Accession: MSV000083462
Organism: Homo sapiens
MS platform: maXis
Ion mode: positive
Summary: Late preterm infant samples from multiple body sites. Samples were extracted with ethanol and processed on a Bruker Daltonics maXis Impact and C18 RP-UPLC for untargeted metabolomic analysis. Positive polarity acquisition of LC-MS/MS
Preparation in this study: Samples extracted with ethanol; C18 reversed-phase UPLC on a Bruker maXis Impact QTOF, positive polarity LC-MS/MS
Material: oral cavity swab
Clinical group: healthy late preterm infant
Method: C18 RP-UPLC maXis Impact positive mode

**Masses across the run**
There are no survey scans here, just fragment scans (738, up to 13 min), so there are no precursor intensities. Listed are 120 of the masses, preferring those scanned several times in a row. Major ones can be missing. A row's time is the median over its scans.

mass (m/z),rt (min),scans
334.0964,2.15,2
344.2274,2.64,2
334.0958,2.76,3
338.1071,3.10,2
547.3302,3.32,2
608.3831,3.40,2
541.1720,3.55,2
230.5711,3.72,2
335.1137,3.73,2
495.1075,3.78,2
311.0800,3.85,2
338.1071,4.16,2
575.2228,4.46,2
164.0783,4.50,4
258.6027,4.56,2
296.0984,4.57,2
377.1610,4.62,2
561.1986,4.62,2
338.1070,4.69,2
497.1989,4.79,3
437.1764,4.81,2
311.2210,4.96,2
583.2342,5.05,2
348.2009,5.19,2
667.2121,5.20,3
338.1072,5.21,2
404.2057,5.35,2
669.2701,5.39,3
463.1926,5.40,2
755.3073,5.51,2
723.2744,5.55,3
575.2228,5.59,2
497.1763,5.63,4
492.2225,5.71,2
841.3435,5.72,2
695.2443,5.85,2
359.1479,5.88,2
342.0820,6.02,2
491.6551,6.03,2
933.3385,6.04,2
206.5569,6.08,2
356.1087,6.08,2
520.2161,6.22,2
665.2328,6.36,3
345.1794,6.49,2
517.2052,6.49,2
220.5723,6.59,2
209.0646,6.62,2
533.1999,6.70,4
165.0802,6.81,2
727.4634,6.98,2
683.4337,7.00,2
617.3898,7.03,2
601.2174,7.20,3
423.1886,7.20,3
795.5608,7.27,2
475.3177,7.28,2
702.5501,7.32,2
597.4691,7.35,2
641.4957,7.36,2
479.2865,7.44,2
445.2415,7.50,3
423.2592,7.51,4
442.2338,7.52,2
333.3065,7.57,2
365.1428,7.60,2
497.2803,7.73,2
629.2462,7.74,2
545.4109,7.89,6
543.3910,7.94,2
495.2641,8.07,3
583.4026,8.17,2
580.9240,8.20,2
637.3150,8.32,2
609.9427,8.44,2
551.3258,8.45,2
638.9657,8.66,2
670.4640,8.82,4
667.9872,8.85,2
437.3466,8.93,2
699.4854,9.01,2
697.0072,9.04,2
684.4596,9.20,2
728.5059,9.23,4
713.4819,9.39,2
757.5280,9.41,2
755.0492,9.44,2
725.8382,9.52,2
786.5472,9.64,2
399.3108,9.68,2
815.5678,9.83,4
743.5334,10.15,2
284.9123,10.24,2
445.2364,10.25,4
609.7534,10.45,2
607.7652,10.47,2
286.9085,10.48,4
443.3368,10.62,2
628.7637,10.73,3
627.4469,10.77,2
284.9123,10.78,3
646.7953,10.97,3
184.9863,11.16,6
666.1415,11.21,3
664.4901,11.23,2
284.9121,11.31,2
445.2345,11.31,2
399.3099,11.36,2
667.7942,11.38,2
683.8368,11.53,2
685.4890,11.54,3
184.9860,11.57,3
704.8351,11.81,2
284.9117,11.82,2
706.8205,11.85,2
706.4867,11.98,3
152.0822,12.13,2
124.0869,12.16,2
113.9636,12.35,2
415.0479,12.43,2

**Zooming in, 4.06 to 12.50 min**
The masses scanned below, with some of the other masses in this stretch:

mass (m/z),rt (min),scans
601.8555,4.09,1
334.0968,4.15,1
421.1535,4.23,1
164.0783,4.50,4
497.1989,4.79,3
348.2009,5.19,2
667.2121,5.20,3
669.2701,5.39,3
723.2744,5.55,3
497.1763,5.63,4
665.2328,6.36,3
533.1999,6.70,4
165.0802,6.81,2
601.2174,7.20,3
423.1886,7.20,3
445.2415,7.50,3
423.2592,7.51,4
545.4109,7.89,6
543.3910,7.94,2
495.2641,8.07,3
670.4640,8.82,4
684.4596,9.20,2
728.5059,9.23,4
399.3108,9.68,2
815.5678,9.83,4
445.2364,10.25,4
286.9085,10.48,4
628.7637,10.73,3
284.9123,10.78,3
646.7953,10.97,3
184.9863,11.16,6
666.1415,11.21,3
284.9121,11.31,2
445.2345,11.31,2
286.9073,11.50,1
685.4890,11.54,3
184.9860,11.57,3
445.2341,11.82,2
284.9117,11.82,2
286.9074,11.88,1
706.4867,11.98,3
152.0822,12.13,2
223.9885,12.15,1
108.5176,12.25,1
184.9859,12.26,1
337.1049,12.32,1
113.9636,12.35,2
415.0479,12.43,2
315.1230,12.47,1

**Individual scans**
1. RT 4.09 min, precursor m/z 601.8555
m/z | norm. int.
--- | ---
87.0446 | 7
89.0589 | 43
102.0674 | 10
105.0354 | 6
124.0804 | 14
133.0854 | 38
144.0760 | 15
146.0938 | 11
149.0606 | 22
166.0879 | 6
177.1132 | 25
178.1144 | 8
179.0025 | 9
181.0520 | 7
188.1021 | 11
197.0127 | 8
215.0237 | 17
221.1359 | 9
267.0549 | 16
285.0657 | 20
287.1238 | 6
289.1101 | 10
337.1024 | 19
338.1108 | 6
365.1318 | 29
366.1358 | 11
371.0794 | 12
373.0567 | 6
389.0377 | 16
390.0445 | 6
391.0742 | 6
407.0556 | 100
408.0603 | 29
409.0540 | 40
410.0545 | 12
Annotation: Small ions: 89.0589 C4H9O2+, 87.0446 C4H7O2+.

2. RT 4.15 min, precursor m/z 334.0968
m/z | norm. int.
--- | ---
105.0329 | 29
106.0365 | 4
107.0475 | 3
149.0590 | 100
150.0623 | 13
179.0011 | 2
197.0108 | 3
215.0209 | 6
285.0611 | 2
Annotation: Unassigned.

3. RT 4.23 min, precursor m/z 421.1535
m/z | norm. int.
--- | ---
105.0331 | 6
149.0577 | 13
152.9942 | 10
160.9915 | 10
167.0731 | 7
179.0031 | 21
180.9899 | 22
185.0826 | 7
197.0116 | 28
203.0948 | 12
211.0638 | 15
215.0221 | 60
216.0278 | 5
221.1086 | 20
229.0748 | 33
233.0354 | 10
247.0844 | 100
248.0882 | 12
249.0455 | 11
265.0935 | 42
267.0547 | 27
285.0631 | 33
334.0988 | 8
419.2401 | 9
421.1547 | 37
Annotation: Tentative formulas, best first: C19H25N4O5S+, score 0.10.

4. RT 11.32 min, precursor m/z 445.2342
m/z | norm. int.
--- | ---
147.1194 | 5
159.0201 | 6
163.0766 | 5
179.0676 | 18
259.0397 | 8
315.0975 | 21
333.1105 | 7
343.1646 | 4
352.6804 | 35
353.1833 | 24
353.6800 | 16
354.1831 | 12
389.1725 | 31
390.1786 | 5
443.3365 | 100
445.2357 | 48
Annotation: Mass differences fit C4H8 to 389.1725. Tentative composition C20H39NaO7P+.

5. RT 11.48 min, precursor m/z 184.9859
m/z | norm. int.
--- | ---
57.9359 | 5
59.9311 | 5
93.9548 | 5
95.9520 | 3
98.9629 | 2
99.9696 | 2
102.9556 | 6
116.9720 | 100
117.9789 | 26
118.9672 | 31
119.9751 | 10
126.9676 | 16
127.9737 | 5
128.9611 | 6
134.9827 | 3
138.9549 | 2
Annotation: Likely inorganic or metal-containing ion.

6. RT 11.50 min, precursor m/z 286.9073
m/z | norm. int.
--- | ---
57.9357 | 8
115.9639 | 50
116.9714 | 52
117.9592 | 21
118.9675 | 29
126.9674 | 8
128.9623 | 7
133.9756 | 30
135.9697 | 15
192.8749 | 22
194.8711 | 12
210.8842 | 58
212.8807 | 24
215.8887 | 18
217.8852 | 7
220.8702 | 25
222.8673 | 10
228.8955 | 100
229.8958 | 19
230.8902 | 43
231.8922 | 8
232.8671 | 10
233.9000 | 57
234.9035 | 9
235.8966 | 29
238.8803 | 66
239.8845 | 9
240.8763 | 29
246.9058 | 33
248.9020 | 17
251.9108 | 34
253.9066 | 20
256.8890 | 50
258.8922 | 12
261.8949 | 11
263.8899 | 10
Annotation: Likely inorganic or metal-containing ion.

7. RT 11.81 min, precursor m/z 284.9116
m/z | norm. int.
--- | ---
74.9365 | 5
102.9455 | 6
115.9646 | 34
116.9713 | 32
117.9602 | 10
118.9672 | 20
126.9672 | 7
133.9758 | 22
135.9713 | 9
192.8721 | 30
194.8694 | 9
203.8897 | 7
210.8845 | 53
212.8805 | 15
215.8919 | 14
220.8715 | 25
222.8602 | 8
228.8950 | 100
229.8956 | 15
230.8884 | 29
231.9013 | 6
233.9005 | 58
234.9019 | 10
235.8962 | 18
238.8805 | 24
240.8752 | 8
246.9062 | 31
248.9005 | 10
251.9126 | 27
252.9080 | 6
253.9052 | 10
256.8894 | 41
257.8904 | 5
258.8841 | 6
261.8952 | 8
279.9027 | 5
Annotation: Likely inorganic or metal-containing ion.

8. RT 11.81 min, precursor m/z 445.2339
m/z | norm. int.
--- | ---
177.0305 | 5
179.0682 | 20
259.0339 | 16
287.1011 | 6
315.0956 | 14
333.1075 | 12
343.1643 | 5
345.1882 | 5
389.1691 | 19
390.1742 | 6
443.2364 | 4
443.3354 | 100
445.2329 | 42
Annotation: Mass differences fit C4H8 to 389.1691. Tentative composition C20H39NaO7P+.

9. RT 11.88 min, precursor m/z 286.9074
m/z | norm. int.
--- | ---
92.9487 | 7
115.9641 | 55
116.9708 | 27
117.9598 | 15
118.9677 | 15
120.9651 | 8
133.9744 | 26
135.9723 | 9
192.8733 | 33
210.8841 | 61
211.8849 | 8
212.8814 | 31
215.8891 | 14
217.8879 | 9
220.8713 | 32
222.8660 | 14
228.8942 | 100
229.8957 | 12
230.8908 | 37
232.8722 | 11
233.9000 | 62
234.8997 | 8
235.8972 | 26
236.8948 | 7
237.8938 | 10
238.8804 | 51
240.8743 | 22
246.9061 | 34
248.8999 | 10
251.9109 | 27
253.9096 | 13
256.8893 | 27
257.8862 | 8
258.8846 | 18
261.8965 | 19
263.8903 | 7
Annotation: Likely inorganic or metal-containing ion.

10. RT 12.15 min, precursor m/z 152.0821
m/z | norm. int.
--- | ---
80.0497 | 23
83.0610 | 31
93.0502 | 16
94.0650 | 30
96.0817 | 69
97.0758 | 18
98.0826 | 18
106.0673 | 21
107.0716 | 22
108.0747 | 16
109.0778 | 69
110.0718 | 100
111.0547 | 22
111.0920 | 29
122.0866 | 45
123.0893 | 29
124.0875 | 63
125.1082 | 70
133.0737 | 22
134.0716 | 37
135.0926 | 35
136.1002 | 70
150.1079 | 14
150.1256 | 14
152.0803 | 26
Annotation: Mass differences fit H2O to 134.0716, CO to 124.0875, C2H2O to 110.0718. C7H10N3O+; most likely C7H9N3O as [M+H]+. No structure assigned. A better scan would help confirm this.
Chance of each structure for C7H11N3O2 [M+H-H2O]+:
1-Methyl-L-histidine, Cn1cnc(CC(N)C(=O)O)c1, p=0.14
not listed, p=0.86

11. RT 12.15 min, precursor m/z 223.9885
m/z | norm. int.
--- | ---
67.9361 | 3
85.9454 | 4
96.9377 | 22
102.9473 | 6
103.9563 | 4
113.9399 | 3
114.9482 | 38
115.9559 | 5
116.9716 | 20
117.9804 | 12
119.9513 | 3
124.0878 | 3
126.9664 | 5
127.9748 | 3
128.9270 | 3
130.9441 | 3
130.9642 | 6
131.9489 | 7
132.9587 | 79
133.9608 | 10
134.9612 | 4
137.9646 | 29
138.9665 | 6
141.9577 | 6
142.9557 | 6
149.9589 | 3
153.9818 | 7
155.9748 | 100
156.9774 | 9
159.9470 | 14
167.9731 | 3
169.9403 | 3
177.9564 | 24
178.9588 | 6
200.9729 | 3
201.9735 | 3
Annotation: Likely inorganic or metal-containing ion.

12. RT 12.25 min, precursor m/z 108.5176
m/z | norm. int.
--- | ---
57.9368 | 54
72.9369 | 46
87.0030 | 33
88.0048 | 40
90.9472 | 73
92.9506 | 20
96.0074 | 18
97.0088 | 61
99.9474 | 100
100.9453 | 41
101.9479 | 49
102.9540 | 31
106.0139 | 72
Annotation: Likely inorganic or metal-containing ion. A better scan would help confirm this.

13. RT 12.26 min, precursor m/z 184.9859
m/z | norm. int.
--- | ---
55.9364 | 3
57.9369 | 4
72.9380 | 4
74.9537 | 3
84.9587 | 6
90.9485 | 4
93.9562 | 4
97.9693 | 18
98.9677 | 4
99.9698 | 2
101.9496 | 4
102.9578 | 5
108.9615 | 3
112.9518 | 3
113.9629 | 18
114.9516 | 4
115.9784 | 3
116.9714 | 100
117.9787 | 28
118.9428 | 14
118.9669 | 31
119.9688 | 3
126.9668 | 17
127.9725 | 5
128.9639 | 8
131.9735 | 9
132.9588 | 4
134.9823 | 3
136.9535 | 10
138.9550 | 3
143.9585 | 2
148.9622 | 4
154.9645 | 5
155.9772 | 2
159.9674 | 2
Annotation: Likely inorganic or metal-containing ion.

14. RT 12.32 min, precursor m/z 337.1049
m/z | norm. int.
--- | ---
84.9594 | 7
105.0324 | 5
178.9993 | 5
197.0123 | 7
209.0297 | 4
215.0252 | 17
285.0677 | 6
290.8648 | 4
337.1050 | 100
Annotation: Tentative composition C18H18NaO5+. A better scan would help confirm this.

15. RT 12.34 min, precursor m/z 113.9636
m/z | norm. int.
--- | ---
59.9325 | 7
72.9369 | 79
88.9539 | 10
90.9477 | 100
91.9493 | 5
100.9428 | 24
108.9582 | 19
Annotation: Likely inorganic or metal-containing ion.

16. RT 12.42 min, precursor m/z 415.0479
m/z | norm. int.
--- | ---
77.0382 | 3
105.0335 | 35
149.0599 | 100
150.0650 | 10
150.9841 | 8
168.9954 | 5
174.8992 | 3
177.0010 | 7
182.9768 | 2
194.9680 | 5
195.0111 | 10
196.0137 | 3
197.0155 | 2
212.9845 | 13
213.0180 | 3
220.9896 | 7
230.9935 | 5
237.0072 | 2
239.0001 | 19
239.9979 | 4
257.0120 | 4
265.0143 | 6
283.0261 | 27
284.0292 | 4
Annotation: Tentative formulas, best first: C12H19N2O10S2+, score 0.12.

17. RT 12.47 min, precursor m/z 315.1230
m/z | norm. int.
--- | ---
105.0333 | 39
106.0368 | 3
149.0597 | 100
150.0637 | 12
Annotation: [M+H]+ of C18H18O5; probably Diethylene glycol dibenzoate, O=C(OCCOCCOC(=O)c1ccccc1)c1ccccc1 or a near isomer.
Chance of each structure for C18H18O5 [M+H]+:
Diethylene glycol dibenzoate, O=C(OCCOCCOC(=O)c1ccccc1)c1ccccc1, p=0.42
not listed, p=0.58

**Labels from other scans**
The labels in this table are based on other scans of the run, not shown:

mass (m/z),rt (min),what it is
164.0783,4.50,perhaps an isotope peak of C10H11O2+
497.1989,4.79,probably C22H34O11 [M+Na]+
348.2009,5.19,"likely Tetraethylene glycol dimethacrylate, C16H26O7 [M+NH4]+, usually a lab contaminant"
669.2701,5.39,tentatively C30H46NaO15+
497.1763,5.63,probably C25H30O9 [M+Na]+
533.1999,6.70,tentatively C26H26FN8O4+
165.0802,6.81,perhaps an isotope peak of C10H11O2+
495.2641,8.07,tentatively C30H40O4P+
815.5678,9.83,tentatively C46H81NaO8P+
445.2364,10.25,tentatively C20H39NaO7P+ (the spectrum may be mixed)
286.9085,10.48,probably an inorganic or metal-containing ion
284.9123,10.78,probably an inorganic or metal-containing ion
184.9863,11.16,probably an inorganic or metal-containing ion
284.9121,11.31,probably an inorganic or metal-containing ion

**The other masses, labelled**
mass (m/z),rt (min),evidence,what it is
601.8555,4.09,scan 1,not assigned
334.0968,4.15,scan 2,not assigned
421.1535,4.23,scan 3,not assigned
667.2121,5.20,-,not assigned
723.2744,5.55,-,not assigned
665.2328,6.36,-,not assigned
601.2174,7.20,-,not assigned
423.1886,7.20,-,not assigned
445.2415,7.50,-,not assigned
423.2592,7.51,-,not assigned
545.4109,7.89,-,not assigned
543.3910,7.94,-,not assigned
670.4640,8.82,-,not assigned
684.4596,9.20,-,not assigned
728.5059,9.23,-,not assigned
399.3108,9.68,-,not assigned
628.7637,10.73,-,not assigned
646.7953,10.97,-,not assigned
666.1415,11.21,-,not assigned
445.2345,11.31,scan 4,tentatively C20H39NaO7P+
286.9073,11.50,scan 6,probably an inorganic or metal-containing ion
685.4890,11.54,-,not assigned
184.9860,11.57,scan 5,probably an inorganic or metal-containing ion
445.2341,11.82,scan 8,tentatively C20H39NaO7P+
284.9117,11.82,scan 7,probably an inorganic or metal-containing ion
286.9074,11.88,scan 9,probably an inorganic or metal-containing ion
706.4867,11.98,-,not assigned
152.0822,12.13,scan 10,probably C7H9N3O [M+H]+
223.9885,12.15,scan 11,probably an inorganic or metal-containing ion
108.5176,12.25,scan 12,probably an inorganic or metal-containing ion
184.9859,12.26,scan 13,probably an inorganic or metal-containing ion
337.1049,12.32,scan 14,tentatively C18H18NaO5+
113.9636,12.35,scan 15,probably an inorganic or metal-containing ion
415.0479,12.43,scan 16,not assigned
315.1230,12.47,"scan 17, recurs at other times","likely Diethylene glycol dibenzoate or an isomer, C18H18O5 [M+H]+, usually a lab contaminant (perhaps background, or a peak's tail)"